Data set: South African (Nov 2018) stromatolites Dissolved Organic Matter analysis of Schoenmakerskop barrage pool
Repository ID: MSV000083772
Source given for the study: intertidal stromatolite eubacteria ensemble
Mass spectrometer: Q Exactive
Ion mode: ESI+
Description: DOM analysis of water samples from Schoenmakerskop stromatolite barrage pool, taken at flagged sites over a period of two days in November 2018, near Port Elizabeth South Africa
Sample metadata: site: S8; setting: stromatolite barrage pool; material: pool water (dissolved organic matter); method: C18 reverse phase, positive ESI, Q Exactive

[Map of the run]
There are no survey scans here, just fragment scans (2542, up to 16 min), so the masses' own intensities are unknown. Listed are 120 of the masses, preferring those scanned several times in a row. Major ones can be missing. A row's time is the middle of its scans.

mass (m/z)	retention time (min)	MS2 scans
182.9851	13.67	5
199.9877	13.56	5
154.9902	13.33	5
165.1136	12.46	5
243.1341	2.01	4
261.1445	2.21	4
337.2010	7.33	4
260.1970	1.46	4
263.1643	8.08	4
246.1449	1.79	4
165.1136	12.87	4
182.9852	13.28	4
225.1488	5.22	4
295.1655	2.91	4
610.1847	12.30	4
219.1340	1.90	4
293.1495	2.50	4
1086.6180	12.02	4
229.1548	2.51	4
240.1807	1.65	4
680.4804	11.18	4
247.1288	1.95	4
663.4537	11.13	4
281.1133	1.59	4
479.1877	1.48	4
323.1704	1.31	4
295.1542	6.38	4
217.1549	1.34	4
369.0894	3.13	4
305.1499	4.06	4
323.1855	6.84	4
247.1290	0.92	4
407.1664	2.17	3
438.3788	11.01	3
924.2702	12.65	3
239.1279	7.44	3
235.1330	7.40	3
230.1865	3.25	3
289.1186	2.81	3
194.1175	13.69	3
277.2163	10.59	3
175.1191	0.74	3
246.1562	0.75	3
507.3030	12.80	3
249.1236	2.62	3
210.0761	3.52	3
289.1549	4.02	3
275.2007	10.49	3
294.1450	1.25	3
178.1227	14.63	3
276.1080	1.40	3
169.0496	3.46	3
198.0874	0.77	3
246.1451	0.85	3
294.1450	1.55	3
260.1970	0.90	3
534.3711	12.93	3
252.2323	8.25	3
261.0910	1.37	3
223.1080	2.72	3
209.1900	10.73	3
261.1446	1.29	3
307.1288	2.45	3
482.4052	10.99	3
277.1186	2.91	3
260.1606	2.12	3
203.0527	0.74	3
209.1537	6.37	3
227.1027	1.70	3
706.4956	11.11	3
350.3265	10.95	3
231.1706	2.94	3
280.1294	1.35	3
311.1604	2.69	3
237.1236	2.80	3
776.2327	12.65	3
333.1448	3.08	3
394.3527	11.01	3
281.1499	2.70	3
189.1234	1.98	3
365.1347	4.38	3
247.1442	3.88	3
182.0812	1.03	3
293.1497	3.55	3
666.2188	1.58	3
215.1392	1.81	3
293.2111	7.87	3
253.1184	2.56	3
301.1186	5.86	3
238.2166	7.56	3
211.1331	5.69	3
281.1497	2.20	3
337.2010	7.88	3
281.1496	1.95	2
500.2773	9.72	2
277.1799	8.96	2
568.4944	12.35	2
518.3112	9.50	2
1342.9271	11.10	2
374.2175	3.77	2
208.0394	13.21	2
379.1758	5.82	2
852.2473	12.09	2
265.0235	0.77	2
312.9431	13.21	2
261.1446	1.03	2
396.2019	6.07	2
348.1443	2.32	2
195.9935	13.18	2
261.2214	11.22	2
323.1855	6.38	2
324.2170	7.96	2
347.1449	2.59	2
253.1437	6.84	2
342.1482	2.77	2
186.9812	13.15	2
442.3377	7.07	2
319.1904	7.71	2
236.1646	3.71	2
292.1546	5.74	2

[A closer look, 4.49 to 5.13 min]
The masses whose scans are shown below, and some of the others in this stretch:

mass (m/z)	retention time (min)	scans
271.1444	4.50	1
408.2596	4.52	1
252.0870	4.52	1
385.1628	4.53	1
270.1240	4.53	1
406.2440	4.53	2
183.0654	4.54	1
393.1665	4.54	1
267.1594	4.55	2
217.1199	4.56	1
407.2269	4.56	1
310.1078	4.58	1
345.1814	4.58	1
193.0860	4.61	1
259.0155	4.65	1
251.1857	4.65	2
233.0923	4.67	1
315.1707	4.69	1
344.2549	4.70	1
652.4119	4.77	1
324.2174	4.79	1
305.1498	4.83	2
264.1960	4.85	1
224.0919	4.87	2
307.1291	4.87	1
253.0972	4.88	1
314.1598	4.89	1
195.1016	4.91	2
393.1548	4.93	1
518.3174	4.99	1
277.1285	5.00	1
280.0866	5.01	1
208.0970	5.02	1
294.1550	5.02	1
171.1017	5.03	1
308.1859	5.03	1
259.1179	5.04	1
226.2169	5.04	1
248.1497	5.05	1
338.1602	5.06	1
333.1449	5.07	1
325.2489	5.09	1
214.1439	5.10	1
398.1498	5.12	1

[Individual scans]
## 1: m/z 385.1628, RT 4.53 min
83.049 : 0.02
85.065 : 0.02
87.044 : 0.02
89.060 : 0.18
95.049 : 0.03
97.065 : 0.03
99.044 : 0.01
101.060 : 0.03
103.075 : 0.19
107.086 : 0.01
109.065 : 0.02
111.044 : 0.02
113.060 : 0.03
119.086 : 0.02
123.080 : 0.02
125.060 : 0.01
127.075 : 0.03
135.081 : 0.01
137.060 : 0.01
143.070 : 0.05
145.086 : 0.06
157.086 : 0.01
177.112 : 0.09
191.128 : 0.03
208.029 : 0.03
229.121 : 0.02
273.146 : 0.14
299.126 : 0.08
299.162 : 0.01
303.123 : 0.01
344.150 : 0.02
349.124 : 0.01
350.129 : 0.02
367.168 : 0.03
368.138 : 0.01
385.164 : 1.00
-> C20H26NaO6+; most likely C20H26O6 as [M+Na]+. No structure assigned. A better scan would help confirm this. (p = 0.75).
Fragment ions:
83.049 C5H7O+
85.065 C5H9O+
87.044 C4H7O2+
89.060 C4H9O2+
95.049 C6H7O+
97.065 C6H9O+
99.044 C5H7O2+
101.060 C5H9O2+
103.075 C5H11O2+
107.086 C8H11+
109.065 C7H9O+
111.044 C6H7O2+
113.060 C6H9O2+
119.086 C9H11+
123.080 C8H11O+
125.060 C7H9O2+
127.075 C7H11O2+
135.081 C9H11O+
137.060 C8H9O2+
143.070 C7H11O3+
145.086 C7H13O3+
157.086 C8H13O3+
177.112 C8H17O4+
191.128 C9H19O4+ (C11H7NaO2 lost)
229.121 C13H18NaO2+ (C7H8O4 lost)
273.146 C15H22NaO3+ (C5H4O3 lost)
299.126 C16H20NaO4+ (C4H6O2 lost)
299.162 C17H24NaO3+ (C3H2O3 lost)
303.123 C17H19O5+ (C3H7NaO lost)
385.164 C20H26NaO6+ precursor

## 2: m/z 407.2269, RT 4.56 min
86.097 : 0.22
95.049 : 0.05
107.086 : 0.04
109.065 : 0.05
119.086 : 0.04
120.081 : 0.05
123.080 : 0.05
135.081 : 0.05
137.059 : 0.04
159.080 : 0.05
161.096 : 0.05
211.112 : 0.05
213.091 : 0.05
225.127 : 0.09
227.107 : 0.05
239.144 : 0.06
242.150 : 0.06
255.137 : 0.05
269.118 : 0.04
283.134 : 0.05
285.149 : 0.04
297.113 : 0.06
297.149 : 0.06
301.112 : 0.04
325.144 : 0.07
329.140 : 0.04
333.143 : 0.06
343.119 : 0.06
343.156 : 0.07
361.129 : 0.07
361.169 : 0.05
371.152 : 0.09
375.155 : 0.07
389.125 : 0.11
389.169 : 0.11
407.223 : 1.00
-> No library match. No formula scored well. By mass alone: 135.081 C9H11O+, 123.080 C8H11O+, 120.081 C8H10N+, 119.086 C9H11+, 109.065 C7H9O+, 107.086 C8H11+, 95.049 C6H7O+, 86.097 C5H12N+. Often a marker: 120.081 (phenylalanine immonium), 86.097 (leucine or isoleucine immonium); isomers are possible.

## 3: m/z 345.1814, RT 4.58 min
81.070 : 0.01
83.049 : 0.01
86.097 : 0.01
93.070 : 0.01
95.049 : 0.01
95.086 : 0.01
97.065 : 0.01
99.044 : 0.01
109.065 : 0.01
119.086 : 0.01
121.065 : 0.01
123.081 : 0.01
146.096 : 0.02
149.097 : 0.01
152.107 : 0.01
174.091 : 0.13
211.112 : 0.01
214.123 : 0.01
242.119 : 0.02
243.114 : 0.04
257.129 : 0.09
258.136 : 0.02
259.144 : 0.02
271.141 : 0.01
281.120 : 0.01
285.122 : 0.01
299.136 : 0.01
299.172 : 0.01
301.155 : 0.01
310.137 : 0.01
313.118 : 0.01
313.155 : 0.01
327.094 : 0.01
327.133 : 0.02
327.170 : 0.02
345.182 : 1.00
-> C19H25N2O4+; most likely C19H24N2O4 as [M+H]+. No structure assigned. (p = 0.77).
Fragment ions:
81.070 C6H9+
83.049 C5H7O+
86.097 C5H12N+
93.070 C7H9+
95.049 C6H7O+
95.086 C7H11+
97.065 C6H9O+
99.044 C5H7O2+
109.065 C7H9O+
119.086 C9H11+
121.065 C8H9O+
123.081 C8H11O+
146.096 C10H12N+ (C9H13NO4 lost)
149.097 C10H13O+ (C9H12N2O3 lost)
152.107 C9H14NO+ (C10H11NO3 lost)
174.091 C11H12NO+ (C8H13NO3 lost)
211.112 C15H15O+ (C4H10N2O3 lost)
214.123 C14H16NO+ (C5H9NO3 lost)
257.129 C15H17N2O2+ (C4H8O2 lost)
258.136 C15H18N2O2+•
259.144 C15H19N2O2+ (C4H6O2 lost)
301.155 C17H21N2O3+ (C2H4O lost)
313.155 C18H21N2O3+ (CH4O lost)
327.170 C19H23N2O3+ (H2O lost)
345.182 C19H25N2O4+ precursor

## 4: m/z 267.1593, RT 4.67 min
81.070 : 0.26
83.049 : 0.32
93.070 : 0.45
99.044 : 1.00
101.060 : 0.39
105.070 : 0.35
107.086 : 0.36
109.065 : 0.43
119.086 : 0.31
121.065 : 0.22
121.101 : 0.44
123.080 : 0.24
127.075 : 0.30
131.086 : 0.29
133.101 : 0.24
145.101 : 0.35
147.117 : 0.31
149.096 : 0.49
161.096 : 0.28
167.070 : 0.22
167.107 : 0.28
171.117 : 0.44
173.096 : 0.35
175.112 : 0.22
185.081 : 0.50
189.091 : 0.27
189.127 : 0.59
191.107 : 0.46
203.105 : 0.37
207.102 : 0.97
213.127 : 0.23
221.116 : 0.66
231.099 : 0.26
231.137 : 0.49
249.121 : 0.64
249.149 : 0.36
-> C15H23O4+; most likely C15H22O4 as [M+H]+. No structure assigned. (p = 0.84).
Fragment ions:
81.070 C6H9+ (C9H14O4 lost)
83.049 C5H7O+ (C10H16O3 lost)
93.070 C7H9+ (C8H14O4 lost)
99.044 C5H7O2+ (C10H16O2 lost)
101.060 C5H9O2+ (C10H14O2 lost)
105.070 C8H9+ (C7H14O4 lost)
107.086 C8H11+ (C7H12O4 lost)
109.065 C7H9O+ (C8H14O3 lost)
119.086 C9H11+ (C6H12O4 lost)
121.065 C8H9O+ (C7H14O3 lost)
123.080 C8H11O+ (C7H12O3 lost)
127.075 C7H11O2+ (C8H12O2 lost)
131.086 C10H11+ (C5H12O4 lost)
145.101 C11H13+ (C4H10O4 lost)
147.117 C11H15+ (C4H8O4 lost)
149.096 C10H13O+ (C5H10O3 lost)
161.096 C11H13O+ (C4H10O3 lost)
167.070 C9H11O3+ (C6H12O lost)
167.107 C10H15O2+ (C5H8O2 lost)
171.117 C13H15+
173.096 C12H13O+
175.112 C12H15O+ (C3H8O3 lost)
185.081 C9H13O4+ (C6H10 lost)
189.091 C12H13O2+
189.127 C13H17O+ (C2H6O3 lost)
191.107 C12H15O2+ (C3H8O2 lost)
207.102 C12H15O3+ (C3H8O lost)
213.127 C15H17O+ (3 H2O lost)
221.116 C13H17O3+ (C2H6O lost)
231.137 C15H19O2+ (2 H2O lost)
249.149 C15H21O3+ (H2O lost)

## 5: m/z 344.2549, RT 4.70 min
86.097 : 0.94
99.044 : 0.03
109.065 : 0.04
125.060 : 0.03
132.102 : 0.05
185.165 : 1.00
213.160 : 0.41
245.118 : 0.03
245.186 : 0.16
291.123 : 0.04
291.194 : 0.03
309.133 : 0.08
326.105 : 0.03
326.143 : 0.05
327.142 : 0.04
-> Tentatively Val-Leu-Ile, CCC(C)C(NC(=O)C(CC(C)C)NC(=O)C(N)C(C)C)C(=O)O or a related isomer (C17H33N3O4, [M+H]+). (p = 0.50). Class: Polypeptides.
Fragment ions:
86.097 C5H12N+
109.065 C7H9O+
132.102 C6H14NO2+
185.165 C10H21N2O+ (C7H13NO3 lost)
213.160 C11H21N2O2+ (C6H13NO2 lost)
245.186 C12H25N2O3+ (C5H9NO lost)

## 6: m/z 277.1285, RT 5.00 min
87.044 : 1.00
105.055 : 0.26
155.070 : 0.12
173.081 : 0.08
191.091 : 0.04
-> [M+H]+ of C12H20O7; best candidate, uncertain: 3R-[3R-(3R-Hydroxybutyryloxy)-butyryloxy)buteric acid, CC(O)CC(=O)OC(C)CC(=O)OC(C)CC(=O)O. (p = 0.54).
Fragment ions:
87.044 C4H7O2+ (C8H14O5 lost)
105.055 C4H9O3+ (C8H12O4 lost)
155.070 C8H11O3+ (C4H10O4 lost)
173.081 C8H13O4+ (C4H8O3 lost)
Chance of each structure for C12H20O7 [M+H]+:
3R-[3R-(3R-Hydroxybutyryloxy)-butyryloxy)buteric acid, CC(O)CC(=O)OC(C)CC(=O)OC(C)CC(=O)O (54%)
none of these (46%)

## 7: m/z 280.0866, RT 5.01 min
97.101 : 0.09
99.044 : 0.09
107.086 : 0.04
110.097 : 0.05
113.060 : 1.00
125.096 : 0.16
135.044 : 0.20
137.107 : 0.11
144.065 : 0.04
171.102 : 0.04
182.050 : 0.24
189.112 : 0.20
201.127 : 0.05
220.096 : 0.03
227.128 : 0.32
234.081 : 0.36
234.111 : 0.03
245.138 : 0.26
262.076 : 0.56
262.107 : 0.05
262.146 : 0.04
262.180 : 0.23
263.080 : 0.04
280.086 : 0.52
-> C11H14N5O2S+; most likely C11H13N5O2S as [M+H]+. No structure assigned. (p = 0.91). Class: Imidazopyrimidines. A better scan would help confirm this.
Fragment ions:
99.044 C5H7O2+ (C6H7N5S lost)
110.097 C7H12N+ (C4H2N4O2S lost)
113.060 C6H9O2+ (C5H5N5S lost)
125.096 C8H13O+ (C3HN5OS lost)
135.044 C8H7O2+ (C3H7N5S lost)
137.107 C8H13N2+ (C3HN3O2S lost)
182.050 C6H8N5S+ (C5H6O2 lost)
234.081 C10H12N5S+ (CH2O2 lost)
262.076 C11H12N5OS+ (H2O lost)
280.086 C11H14N5O2S+ precursor
Chance of each structure for C11H13N5O2S [M+H]+:
CSc1nc(NCC=C(C)C(=O)O)c2[nH]cnc2n1 (in silico) (20%)
none of these (80%)

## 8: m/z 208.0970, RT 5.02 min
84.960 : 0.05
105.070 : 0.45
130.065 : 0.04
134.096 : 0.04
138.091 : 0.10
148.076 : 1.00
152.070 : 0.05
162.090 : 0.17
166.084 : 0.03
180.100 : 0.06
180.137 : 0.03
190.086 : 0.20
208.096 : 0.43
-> C11H14NO3+; most likely C11H13NO3 as [M+H]+. No structure assigned. (p = 0.86).
Fragment ions:
105.070 C8H9+ (C3H5NO3 lost)
134.096 C9H12N+ (C2H2O3 lost)
138.091 C8H12NO+ (C3H2O2 lost)
148.076 C9H10NO+ (C2H4O2 lost)
152.070 C8H10NO2+ (C3H4O lost)
162.090 C10H12NO+ (CH2O2 lost)
190.086 C11H12NO2+ (H2O lost)
208.096 C11H14NO3+ precursor
Chance of each structure for C11H13NO3 [M+H]+:
methyl 2-oxo-2-(2-phenylethylamino)acetate, COC(=O)C(=O)NCCc1ccccc1 (22%)
3-oxo-3-(2-phenylethylamino)propanoic acid, O=C(O)CC(=O)NCCc1ccccc1 (in silico) (14%)
none of these (64%)

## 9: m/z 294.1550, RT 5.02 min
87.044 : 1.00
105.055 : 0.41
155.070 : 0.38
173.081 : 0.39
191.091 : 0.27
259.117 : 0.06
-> Appears at about the same time as scan 6, and the two masses fit one molecule, C12H20O7, as [M+H]+ there and [M+NH4]+ here. [M+NH4]+ of C12H20O7; best candidate, uncertain: 3R-[3R-(3R-Hydroxybutyryloxy)-butyryloxy)buteric acid, CC(O)CC(=O)OC(C)CC(=O)OC(C)CC(=O)O. (p = 0.70). Class: Carboxylic acids and derivatives.
Fragment ions:
87.044 C4H7O2+
105.055 C4H9O3+ (C8H15NO4 lost)
155.070 C8H11O3+
173.081 C8H13O4+ (C4H11NO3 lost)
191.091 C8H15O5+ (C4H9NO2 lost)
259.117 C12H19O6+ (H2O + NH3 lost)
Chance of each structure for C12H20O7 [M+NH4]+:
3R-[3R-(3R-Hydroxybutyryloxy)-butyryloxy)buteric acid, CC(O)CC(=O)OC(C)CC(=O)OC(C)CC(=O)O (70%)
none of these (30%)

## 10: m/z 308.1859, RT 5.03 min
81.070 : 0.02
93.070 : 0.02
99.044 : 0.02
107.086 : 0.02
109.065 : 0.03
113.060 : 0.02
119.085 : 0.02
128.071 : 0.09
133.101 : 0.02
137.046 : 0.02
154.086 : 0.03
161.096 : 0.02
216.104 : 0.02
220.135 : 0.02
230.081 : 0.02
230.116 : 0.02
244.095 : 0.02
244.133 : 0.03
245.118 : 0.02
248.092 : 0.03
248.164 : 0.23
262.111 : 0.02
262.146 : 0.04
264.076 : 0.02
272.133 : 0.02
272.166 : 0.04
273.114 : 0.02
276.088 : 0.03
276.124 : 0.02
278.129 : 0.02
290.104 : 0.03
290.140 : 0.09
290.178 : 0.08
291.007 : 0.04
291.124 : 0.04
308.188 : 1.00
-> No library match. No formula scored well. Losses from the precursor: C2H4O2 to 248.164. By mass alone: 154.086 C8H12NO2+, 128.071 C6H10NO2+, 119.085 C9H11+, 113.060 C6H9O2+, 109.065 C7H9O+, 107.086 C8H11+, 99.044 C5H7O2+, 93.070 C7H9+, 81.070 C6H9+.

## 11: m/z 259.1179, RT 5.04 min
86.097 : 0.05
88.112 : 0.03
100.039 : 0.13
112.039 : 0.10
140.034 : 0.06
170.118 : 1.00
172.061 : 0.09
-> The ion is C12H19O6+. A better scan would help confirm this. Some main peaks are unassigned, so the spectrum may be mixed.

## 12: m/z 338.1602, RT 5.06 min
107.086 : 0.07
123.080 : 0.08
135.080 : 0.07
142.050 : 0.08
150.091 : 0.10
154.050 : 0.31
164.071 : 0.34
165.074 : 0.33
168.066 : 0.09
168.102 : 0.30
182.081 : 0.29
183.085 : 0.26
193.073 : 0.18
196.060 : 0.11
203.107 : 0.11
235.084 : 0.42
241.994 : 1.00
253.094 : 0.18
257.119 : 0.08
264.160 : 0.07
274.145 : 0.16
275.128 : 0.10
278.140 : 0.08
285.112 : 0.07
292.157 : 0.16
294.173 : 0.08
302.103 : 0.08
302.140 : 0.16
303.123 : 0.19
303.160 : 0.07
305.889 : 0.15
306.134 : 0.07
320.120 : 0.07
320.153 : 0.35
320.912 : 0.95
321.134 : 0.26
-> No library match. No formula scored well. Losses from the precursor: NH3 to 321.134, H2O + NH3 to 303.123, CH2O2 + H2O to 274.145. By mass alone: 168.102 C9H14NO2+, 168.066 C8H10NO3+, 154.050 C7H8NO3+, 150.091 C9H12NO+, 142.050 C6H8NO3+, 135.080 C9H11O+, 123.080 C8H11O+, 107.086 C8H11+.

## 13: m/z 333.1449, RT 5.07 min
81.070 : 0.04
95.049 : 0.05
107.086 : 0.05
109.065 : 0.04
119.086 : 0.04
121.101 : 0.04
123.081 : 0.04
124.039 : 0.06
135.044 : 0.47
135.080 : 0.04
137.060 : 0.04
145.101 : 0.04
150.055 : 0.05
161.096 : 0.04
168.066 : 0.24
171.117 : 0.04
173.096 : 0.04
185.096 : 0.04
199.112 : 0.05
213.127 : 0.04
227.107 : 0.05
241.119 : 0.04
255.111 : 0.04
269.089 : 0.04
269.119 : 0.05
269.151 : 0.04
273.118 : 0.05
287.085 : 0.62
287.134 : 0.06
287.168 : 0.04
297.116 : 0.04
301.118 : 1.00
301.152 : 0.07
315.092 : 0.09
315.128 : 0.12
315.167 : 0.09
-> Best ion formula, uncertain: C17H21N2O5+. (p = 0.79).
Fragment ions:
95.049 C6H7O+
107.086 C8H11+
109.065 C7H9O+
119.086 C9H11+
123.081 C8H11O+
124.039 C6H6NO2+
135.044 C8H7O2+ (C9H14N2O3 lost)
135.080 C9H11O+ (C8H10N2O4 lost)
137.060 C8H9O2+ (C9H12N2O3 lost)
150.055 C8H8NO2+ (C9H13NO3 lost)
168.066 C8H10NO3+ (C9H11NO2 lost)
185.096 C13H13O+ (C4H8N2O4 lost)
199.112 C14H15O+ (C3H6N2O4 lost)
227.107 C15H15O2+ (C2H6N2O3 lost)
301.118 C16H17N2O4+ (CH4O lost)

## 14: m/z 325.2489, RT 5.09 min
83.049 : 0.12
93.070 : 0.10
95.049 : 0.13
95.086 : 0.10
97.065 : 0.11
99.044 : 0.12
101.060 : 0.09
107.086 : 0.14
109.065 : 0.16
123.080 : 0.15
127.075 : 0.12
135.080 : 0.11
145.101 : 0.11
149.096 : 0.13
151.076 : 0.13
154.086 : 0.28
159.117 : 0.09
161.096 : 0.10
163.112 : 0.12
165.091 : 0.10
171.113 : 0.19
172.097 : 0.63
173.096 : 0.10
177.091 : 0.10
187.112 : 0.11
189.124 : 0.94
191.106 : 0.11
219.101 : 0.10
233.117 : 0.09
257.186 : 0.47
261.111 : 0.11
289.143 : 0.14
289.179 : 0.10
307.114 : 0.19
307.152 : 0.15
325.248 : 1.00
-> C18H33N2O3+; most likely C18H32N2O3 as [M+H]+. No structure assigned. (p = 0.80).
Fragment ions:
83.049 C5H7O+
93.070 C7H9+
95.049 C6H7O+
95.086 C7H11+
97.065 C6H9O+
99.044 C5H7O2+
101.060 C5H9O2+
107.086 C8H11+
109.065 C7H9O+
123.080 C8H11O+
127.075 C7H11O2+ (C11H22N2O lost)
135.080 C9H11O+ (C9H22N2O2 lost)
145.101 C11H13+
149.096 C10H13O+ (C8H20N2O2 lost)
151.076 C9H11O2+ (C9H22N2O lost)
154.086 C8H12NO2+ (C10H21NO lost)
159.117 C12H15+
161.096 C11H13O+
163.112 C11H15O+ (C7H18N2O2 lost)
165.091 C10H13O2+ (C8H20N2O lost)
171.113 C8H15N2O2+ (C10H18O lost)
172.097 C8H14NO3+ (C10H19N lost)
173.096 C12H13O+
177.091 C11H13O2+
189.124 C8H17N2O3+ (C10H16 lost)
257.186 C13H25N2O3+ (C5H8 lost)
325.248 C18H33N2O3+ precursor

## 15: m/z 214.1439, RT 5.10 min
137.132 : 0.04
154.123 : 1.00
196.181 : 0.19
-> C11H20NO3+; most likely C11H19NO3 as [M+H]+. No structure assigned. (p = 0.79).
Fragment ions:
154.123 C9H16NO+ (C2H4O2 lost)

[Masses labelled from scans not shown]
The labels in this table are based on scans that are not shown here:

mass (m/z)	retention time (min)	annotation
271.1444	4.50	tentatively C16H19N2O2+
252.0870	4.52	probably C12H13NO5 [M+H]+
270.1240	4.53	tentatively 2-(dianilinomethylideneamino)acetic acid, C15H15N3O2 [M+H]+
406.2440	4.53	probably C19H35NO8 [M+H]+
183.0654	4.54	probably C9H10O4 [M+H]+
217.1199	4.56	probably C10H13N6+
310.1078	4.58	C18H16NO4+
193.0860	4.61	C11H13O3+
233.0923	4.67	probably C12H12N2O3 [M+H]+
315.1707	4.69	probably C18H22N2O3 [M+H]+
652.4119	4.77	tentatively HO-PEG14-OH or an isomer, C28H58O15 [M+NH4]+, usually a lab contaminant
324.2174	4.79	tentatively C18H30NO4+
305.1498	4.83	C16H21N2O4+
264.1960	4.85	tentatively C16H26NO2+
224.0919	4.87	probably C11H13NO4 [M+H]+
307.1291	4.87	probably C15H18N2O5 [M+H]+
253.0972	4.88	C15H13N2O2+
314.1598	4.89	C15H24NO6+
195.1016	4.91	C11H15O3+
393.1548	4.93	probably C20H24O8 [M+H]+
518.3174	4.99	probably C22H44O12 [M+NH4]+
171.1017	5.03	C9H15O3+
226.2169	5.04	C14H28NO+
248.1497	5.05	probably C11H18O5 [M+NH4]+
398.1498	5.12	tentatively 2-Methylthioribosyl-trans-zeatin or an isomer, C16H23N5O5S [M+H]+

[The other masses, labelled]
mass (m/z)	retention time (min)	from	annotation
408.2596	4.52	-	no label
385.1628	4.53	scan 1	probably C20H26O6 [M+Na]+
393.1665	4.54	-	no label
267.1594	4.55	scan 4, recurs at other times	probably C15H22O4 [M+H]+ (perhaps background, or a peak's tail)
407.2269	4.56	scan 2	no label
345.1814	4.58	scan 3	probably C19H24N2O4 [M+H]+
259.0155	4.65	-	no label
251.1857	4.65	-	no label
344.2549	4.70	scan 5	tentatively Val-Leu-Ile or an isomer, C17H33N3O4 [M+H]+
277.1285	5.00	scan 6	tentatively 3R-[3R-(3R-Hydroxybutyryloxy)-butyryloxy)buteric acid, C12H20O7 [M+H]+
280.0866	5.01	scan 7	probably C11H13N5O2S [M+H]+
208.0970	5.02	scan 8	probably C11H13NO3 [M+H]+
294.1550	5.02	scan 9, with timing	probably [M+NH4]+ of the molecule that gives 277.1285 (C12H20O7)
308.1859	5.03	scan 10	no label
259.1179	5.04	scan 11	probably C12H19O6+ (the spectrum may be mixed)
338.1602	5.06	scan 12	no label
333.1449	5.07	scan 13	tentatively C17H21N2O5+
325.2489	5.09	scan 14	probably C18H32N2O3 [M+H]+
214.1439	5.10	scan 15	probably C11H19NO3 [M+H]+

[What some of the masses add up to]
- At 5.00 min, 2 masses probably come from one molecule, tentatively 3R-[3R-(3R-Hydroxybutyryloxy)-butyryloxy)buteric acid (C12H20O7): 277.1285 [M+H]+ and 294.1550 [M+NH4]+.